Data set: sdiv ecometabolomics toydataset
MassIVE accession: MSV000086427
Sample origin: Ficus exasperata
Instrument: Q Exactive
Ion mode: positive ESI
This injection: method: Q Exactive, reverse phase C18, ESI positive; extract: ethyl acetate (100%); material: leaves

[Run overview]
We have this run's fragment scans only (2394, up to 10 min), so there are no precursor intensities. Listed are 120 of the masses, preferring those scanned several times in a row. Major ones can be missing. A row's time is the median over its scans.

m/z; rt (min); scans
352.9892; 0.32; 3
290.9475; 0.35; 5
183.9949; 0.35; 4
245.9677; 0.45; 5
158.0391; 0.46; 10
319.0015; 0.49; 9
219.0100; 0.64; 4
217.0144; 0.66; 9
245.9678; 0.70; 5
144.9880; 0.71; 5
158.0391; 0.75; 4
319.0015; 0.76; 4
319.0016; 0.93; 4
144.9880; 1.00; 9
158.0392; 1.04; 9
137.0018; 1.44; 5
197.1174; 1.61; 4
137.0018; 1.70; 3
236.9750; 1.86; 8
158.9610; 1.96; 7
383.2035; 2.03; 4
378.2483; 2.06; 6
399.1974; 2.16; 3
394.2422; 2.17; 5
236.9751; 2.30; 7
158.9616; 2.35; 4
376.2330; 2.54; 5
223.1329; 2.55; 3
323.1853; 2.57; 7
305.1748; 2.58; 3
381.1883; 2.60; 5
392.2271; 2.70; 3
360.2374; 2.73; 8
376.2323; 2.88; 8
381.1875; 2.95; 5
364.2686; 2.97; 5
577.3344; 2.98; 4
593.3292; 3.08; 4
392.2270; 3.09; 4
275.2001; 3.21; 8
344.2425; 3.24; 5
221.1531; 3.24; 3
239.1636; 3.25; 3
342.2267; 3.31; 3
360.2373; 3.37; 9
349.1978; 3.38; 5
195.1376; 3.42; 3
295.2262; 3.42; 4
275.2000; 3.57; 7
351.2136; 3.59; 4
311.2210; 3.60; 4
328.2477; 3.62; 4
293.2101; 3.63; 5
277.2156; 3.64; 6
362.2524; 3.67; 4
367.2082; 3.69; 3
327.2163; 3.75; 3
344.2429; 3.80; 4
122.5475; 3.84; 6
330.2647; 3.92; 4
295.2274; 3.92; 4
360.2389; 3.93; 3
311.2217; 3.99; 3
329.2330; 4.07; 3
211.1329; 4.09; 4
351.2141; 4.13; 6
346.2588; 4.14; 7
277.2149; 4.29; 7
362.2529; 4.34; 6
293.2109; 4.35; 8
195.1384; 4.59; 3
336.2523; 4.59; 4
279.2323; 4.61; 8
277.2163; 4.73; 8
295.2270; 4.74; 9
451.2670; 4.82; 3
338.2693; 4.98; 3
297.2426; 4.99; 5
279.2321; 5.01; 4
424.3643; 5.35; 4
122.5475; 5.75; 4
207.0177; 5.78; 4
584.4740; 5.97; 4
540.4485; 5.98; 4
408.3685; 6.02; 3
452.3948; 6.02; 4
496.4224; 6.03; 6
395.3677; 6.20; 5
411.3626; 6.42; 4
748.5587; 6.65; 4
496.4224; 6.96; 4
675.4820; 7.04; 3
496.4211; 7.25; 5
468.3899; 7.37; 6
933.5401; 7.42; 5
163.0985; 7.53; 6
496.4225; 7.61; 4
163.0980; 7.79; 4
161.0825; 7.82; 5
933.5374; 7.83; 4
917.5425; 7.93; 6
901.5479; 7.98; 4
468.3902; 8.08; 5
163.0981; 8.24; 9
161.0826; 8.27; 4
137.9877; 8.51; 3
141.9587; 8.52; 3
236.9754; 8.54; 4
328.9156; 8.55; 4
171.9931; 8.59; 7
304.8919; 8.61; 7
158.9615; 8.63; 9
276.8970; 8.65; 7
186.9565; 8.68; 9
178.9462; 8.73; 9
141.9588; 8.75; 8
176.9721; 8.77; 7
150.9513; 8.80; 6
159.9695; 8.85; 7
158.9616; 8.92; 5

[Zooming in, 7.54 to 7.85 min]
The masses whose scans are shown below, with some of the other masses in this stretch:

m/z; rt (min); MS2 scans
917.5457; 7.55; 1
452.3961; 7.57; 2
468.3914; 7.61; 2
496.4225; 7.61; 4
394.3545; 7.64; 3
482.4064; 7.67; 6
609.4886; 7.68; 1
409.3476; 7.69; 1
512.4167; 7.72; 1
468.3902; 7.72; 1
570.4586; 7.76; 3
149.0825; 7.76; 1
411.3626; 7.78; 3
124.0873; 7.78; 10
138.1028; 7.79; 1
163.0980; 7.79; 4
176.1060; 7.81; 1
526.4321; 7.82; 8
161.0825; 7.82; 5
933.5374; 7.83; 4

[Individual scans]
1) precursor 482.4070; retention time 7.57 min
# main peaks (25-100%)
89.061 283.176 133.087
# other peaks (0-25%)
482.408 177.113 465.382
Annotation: C25H56NO7+; most likely C25H52O7 as [M+NH4]+. No structure assigned. Likely class: Organooxygen compounds.
Peak formulas, by exact mass: 482.408: C25H56NO7+ (precursor); 465.382: C25H53O7+ (loss of NH3); 283.176: C12H27O7+
Chance of each structure for C25H52O7 [M+NH4]+: CCCCCCCCCCCCCOCCOCCOCCOCCOCCOCCO, p=28%; CCCCCCCCCCCC(C)OCCOCCOCCOCCOCCOCCO (in silico), p=6%; none of these, p=66%

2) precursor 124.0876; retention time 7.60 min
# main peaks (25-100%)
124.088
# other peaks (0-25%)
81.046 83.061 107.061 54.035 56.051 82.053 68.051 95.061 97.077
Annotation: Ion formula C6H10N3+; adduct and structure open.
Peak formulas, by exact mass: 124.088: C6H10N3+ (precursor); 107.061: C6H7N2+ (loss of NH3); 97.077: C5H9N2+ (loss of HCN); 95.061: C5H7N2+ (loss of CH3N); 83.061: C4H7N2+ (loss of C2H3N); 81.046: C4H5N2+ (loss of C2H5N); 68.051: C4H6N+ (loss of C2H4N2); 56.051: C3H6N+ (loss of C3H4N2); 54.035: C3H4N+ (loss of C3H6N2)

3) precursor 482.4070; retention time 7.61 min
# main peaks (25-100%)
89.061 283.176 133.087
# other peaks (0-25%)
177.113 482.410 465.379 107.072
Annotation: C25H56NO7+; most likely C25H52O7 as [M+NH4]+. No structure assigned. Likely class: Organooxygen compounds.
Peak formulas, by exact mass: 482.410: C25H56NO7+ (precursor); 465.379: C25H53O7+ (loss of NH3); 283.176: C12H27O7+; 107.072: C4H11O3+
Chance of each structure for C25H52O7 [M+NH4]+: CCCCCCCCCCCCCOCCOCCOCCOCCOCCOCCO, p=28%; CCCCCCCCCCCC(C)OCCOCCOCCOCCOCCOCCO (in silico), p=6%; none of these, p=66%

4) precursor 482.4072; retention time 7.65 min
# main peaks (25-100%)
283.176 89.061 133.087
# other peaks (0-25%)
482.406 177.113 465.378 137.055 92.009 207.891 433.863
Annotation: C25H56NO7+; most likely C25H52O7 as [M+NH4]+. No structure assigned. Likely class: Organooxygen compounds.
Peak formulas, by exact mass: 482.406: C25H56NO7+ (precursor); 465.378: C25H53O7+ (loss of NH3); 283.176: C12H27O7+
Chance of each structure for C25H52O7 [M+NH4]+: CCCCCCCCCCCCCOCCOCCOCCOCCOCCOCCO, p=28%; CCCCCCCCCCCC(C)OCCOCCOCCOCCOCCOCCO (in silico), p=6%; none of these, p=66%

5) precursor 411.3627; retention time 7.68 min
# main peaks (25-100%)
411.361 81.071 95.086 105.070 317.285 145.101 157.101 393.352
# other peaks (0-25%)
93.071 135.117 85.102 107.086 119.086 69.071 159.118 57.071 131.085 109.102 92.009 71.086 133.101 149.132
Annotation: Ion formula C29H47O+; adduct and structure open. Likely class: Steroids and steroid derivatives.
Peak formulas, by exact mass: 411.361: C29H47O+ (precursor); 393.352: C29H45+ (loss of H2O); 317.285: C22H37O+ (loss of C7H10); 159.118: C12H15+; 157.101: C12H13+; 149.132: C11H17+; 145.101: C11H13+; 135.117: C10H15+; 133.101: C10H13+; 131.085: C10H11+; 119.086: C9H11+; 109.102: C8H13+; 107.086: C8H11+; 105.070: C8H9+; 95.086: C7H11+; 93.071: C7H9+; 85.102: C6H13+; 81.071: C6H9+; 71.086: C5H11+; 69.071: C5H9+; 57.071: C4H9+

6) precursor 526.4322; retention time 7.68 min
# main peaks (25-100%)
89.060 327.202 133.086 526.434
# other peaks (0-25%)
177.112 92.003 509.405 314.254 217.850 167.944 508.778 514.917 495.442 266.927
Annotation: C27H60NO8+; most likely C27H56O8 as [M+NH4]+. No structure assigned. Likely class: Organooxygen compounds.
Peak formulas, by exact mass: 526.434: C27H60NO8+ (precursor); 509.405: C27H57O8+ (loss of NH3); 327.202: C14H31O8+
Chance of each structure for C27H56O8 [M+NH4]+: CCCCCCCCCCCCCOCCOCCOCCOCCOCCOCCOCCO, p=19%; CCCCCCCCCCCC(C)OCCOCCOCCOCCOCCOCCOCCO (in silico), p=10%; none of these, p=71%

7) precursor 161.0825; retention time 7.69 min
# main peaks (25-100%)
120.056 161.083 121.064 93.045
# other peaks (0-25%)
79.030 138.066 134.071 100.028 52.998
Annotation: Ion formula C8H9N4+; adduct and structure open.
Peak formulas, by exact mass: 161.083: C8H9N4+ (precursor); 134.071: C7H8N3+ (loss of HCN); 120.056: C6H6N3+ (loss of C2H3N); 93.045: C5H5N2+ (loss of C3H4N2); 79.030: C4H3N2+ (loss of C4H6N2)

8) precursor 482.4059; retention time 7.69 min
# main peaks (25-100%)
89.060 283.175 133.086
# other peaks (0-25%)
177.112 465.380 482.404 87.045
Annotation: C25H56NO7+; most likely C25H52O7 as [M+NH4]+. No structure assigned. Likely class: Organooxygen compounds.
Peak formulas, by exact mass: 482.404: C25H56NO7+ (precursor); 465.380: C25H53O7+ (loss of NH3); 283.175: C12H27O7+
Chance of each structure for C25H52O7 [M+NH4]+: CCCCCCCCCCCCCOCCOCCOCCOCCOCCOCCO, p=28%; CCCCCCCCCCCC(C)OCCOCCOCCOCCOCCOCCO (in silico), p=6%; none of these, p=66%

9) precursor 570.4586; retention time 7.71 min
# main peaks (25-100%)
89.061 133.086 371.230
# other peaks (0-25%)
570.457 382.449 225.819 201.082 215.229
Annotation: C29H64NO9+; most likely C29H60O9 as [M+NH4]+. No structure assigned. Likely class: Organooxygen compounds.
Peak formulas, by exact mass: 570.457: C29H64NO9+ (precursor); 371.230: C16H35O9+; 133.086: C6H13O3+; 89.061: C4H9O2+
Chance of each structure for C29H60O9 [M+NH4]+: CCCCCCCCCCCC(C)OCCOCCOCCOCCOCCOCCOCCOCCO, p=26%; CCCCCCCCCCCCCOCCOCCOCCOCCOCCOCCOCCOCCO, p=14%; CCCCCCCCCCC(CC)OCCOCCOCCOCCOCCOCCOCCOCCO (in silico), p=4%; CCCCCCC(CCCCCC)OCCOCCOCCOCCOCCOCCOCCOCCO (in silico), p=3%; none of these, p=53%

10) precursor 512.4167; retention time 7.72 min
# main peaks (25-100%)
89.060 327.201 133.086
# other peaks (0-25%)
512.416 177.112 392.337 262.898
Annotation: C26H58NO8+; most likely C26H54O8 as [M+NH4]+. No structure assigned. Likely class: Organooxygen compounds.
Peak formulas, by exact mass: 512.416: C26H58NO8+ (precursor); 392.337: C21H46NO5+; 327.201: C14H31O8+; 177.112: C8H17O4+; 133.086: C6H13O3+; 89.060: C4H9O2+

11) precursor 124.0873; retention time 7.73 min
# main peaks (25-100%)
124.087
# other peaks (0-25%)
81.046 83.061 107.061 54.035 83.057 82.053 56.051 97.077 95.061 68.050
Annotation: Ion formula C6H10N3+; adduct and structure open.
Peak formulas, by exact mass: 124.087: C6H10N3+ (precursor); 107.061: C6H7N2+ (loss of NH3); 97.077: C5H9N2+ (loss of HCN); 95.061: C5H7N2+ (loss of CH3N); 83.061: C4H7N2+ (loss of C2H3N); 81.046: C4H5N2+ (loss of C2H5N); 68.050: C4H6N+ (loss of C2H4N2); 56.051: C3H6N+ (loss of C3H4N2); 54.035: C3H4N+ (loss of C3H6N2)

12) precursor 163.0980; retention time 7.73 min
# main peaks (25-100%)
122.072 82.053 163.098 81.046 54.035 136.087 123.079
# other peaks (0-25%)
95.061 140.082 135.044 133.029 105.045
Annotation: Ion formula C8H11N4+; adduct and structure open.
Peak formulas, by exact mass: 163.098: C8H11N4+ (precursor); 136.087: C7H10N3+ (loss of HCN); 122.072: C6H8N3+ (loss of C2H3N); 95.061: C5H7N2+ (loss of C3H4N2); 81.046: C4H5N2+ (loss of C4H6N2); 54.035: C3H4N+

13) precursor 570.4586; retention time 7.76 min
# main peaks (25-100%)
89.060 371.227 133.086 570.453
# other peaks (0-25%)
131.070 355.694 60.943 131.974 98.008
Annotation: C29H64NO9+; most likely C29H60O9 as [M+NH4]+. No structure assigned. Likely class: Organooxygen compounds.
Peak formulas, by exact mass: 570.453: C29H64NO9+ (precursor); 371.227: C16H35O9+; 133.086: C6H13O3+; 131.070: C6H11O3+; 89.060: C4H9O2+
Chance of each structure for C29H60O9 [M+NH4]+: CCCCCCCCCCCC(C)OCCOCCOCCOCCOCCOCCOCCOCCO, p=26%; CCCCCCCCCCCCCOCCOCCOCCOCCOCCOCCOCCOCCO, p=14%; CCCCCCCCCCC(CC)OCCOCCOCCOCCOCCOCCOCCOCCO (in silico), p=4%; CCCCCCC(CCCCCC)OCCOCCOCCOCCOCCOCCOCCOCCO (in silico), p=3%; none of these, p=53%

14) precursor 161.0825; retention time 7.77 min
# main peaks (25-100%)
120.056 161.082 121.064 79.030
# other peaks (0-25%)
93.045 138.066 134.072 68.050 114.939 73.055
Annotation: Ion formula C8H9N4+; adduct and structure open.
Peak formulas, by exact mass: 161.082: C8H9N4+ (precursor); 134.072: C7H8N3+ (loss of HCN); 120.056: C6H6N3+ (loss of C2H3N); 93.045: C5H5N2+ (loss of C3H4N2); 79.030: C4H3N2+ (loss of C4H6N2); 68.050: C4H6N+ (loss of C4H3N3)

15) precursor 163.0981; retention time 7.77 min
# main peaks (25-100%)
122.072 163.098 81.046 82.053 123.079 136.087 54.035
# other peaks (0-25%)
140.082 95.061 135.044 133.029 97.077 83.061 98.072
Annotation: Ion formula C8H11N4+; adduct and structure open.
Peak formulas, by exact mass: 163.098: C8H11N4+ (precursor); 136.087: C7H10N3+ (loss of HCN); 122.072: C6H8N3+ (loss of C2H3N); 97.077: C5H9N2+ (loss of C3H2N2); 95.061: C5H7N2+ (loss of C3H4N2); 81.046: C4H5N2+ (loss of C4H6N2); 54.035: C3H4N+

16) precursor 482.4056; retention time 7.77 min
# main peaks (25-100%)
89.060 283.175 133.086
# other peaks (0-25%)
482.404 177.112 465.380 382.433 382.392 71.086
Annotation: C25H56NO7+; most likely C25H52O7 as [M+NH4]+. No structure assigned. Likely class: Organooxygen compounds.
Peak formulas, by exact mass: 482.404: C25H56NO7+ (precursor); 465.380: C25H53O7+ (loss of NH3); 283.175: C12H27O7+
Chance of each structure for C25H52O7 [M+NH4]+: CCCCCCCCCCCCCOCCOCCOCCOCCOCCOCCO, p=28%; CCCCCCCCCCCC(C)OCCOCCOCCOCCOCCOCCO (in silico), p=6%; none of these, p=66%

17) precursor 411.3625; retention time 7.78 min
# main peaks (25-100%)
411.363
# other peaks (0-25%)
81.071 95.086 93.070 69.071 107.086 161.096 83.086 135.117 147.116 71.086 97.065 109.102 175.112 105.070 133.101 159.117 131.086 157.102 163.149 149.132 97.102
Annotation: Ion formula C29H47O+; adduct and structure open.
Peak formulas, by exact mass: 411.363: C29H47O+ (precursor); 175.112: C12H15O+; 163.149: C12H19+; 161.096: C11H13O+; 159.117: C12H15+; 157.102: C12H13+; 149.132: C11H17+; 147.116: C11H15+; 135.117: C10H15+; 133.101: C10H13+; 131.086: C10H11+; 109.102: C8H13+; 107.086: C8H11+; 105.070: C8H9+; 97.102: C7H13+; 97.065: C6H9O+; 95.086: C7H11+; 93.070: C7H9+; 83.086: C6H11+; 81.071: C6H9+; 71.086: C5H11+; 69.071: C5H9+

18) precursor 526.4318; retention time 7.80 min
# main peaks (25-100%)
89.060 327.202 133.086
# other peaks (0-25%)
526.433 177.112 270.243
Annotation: C27H60NO8+; most likely C27H56O8 as [M+NH4]+. No structure assigned. Likely class: Organooxygen compounds.
Peak formulas, by exact mass: 526.433: C27H60NO8+ (precursor); 327.202: C14H31O8+
Chance of each structure for C27H56O8 [M+NH4]+: CCCCCCCCCCCCCOCCOCCOCCOCCOCCOCCOCCO, p=19%; CCCCCCCCCCCC(C)OCCOCCOCCOCCOCCOCCOCCO (in silico), p=10%; none of these, p=71%

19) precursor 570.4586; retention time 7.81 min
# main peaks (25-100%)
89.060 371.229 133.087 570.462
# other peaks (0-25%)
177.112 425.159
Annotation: C29H64NO9+; most likely C29H60O9 as [M+NH4]+. No structure assigned. Likely class: Organooxygen compounds.
Peak formulas, by exact mass: 570.462: C29H64NO9+ (precursor); 371.229: C16H35O9+; 177.112: C8H17O4+; 133.087: C6H13O3+; 89.060: C4H9O2+
Chance of each structure for C29H60O9 [M+NH4]+: CCCCCCCCCCCC(C)OCCOCCOCCOCCOCCOCCOCCOCCO, p=26%; CCCCCCCCCCCCCOCCOCCOCCOCCOCCOCCOCCOCCO, p=14%; CCCCCCCCCCC(CC)OCCOCCOCCOCCOCCOCCOCCOCCO (in silico), p=4%; CCCCCCC(CCCCCC)OCCOCCOCCOCCOCCOCCOCCOCCO (in silico), p=3%; none of these, p=53%

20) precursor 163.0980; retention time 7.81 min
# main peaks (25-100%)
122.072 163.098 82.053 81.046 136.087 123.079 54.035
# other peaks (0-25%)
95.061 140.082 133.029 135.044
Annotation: Ion formula C8H11N4+; adduct and structure open.
Peak formulas, by exact mass: 163.098: C8H11N4+ (precursor); 136.087: C7H10N3+ (loss of HCN); 122.072: C6H8N3+ (loss of C2H3N); 95.061: C5H7N2+ (loss of C3H4N2); 81.046: C4H5N2+ (loss of C4H6N2); 54.035: C3H4N+

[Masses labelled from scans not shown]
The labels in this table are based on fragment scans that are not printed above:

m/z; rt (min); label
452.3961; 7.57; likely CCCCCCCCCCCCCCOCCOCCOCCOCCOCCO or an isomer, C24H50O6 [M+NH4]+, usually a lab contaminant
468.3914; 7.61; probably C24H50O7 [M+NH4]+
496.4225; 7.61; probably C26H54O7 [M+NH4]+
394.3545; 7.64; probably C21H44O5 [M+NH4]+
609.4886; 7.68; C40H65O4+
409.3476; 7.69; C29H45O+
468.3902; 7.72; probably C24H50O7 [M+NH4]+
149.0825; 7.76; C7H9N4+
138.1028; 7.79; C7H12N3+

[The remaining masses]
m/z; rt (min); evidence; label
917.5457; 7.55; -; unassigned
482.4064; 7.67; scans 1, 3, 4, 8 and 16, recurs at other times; probably C25H52O7 [M+NH4]+ (perhaps background, or a peak's tail)
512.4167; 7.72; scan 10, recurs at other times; probably C26H54O8 [M+NH4]+ (perhaps background, or a peak's tail)
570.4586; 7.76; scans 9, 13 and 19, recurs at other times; probably C29H60O9 [M+NH4]+ (perhaps background, or a peak's tail)
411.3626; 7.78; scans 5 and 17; C29H47O+
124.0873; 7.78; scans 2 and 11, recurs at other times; C6H10N3+ (perhaps background, or a peak's tail)
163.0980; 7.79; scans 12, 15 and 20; C8H11N4+
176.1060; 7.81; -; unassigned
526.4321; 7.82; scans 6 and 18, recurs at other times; probably C27H56O8 [M+NH4]+ (perhaps background, or a peak's tail)
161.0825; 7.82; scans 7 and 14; C8H9N4+
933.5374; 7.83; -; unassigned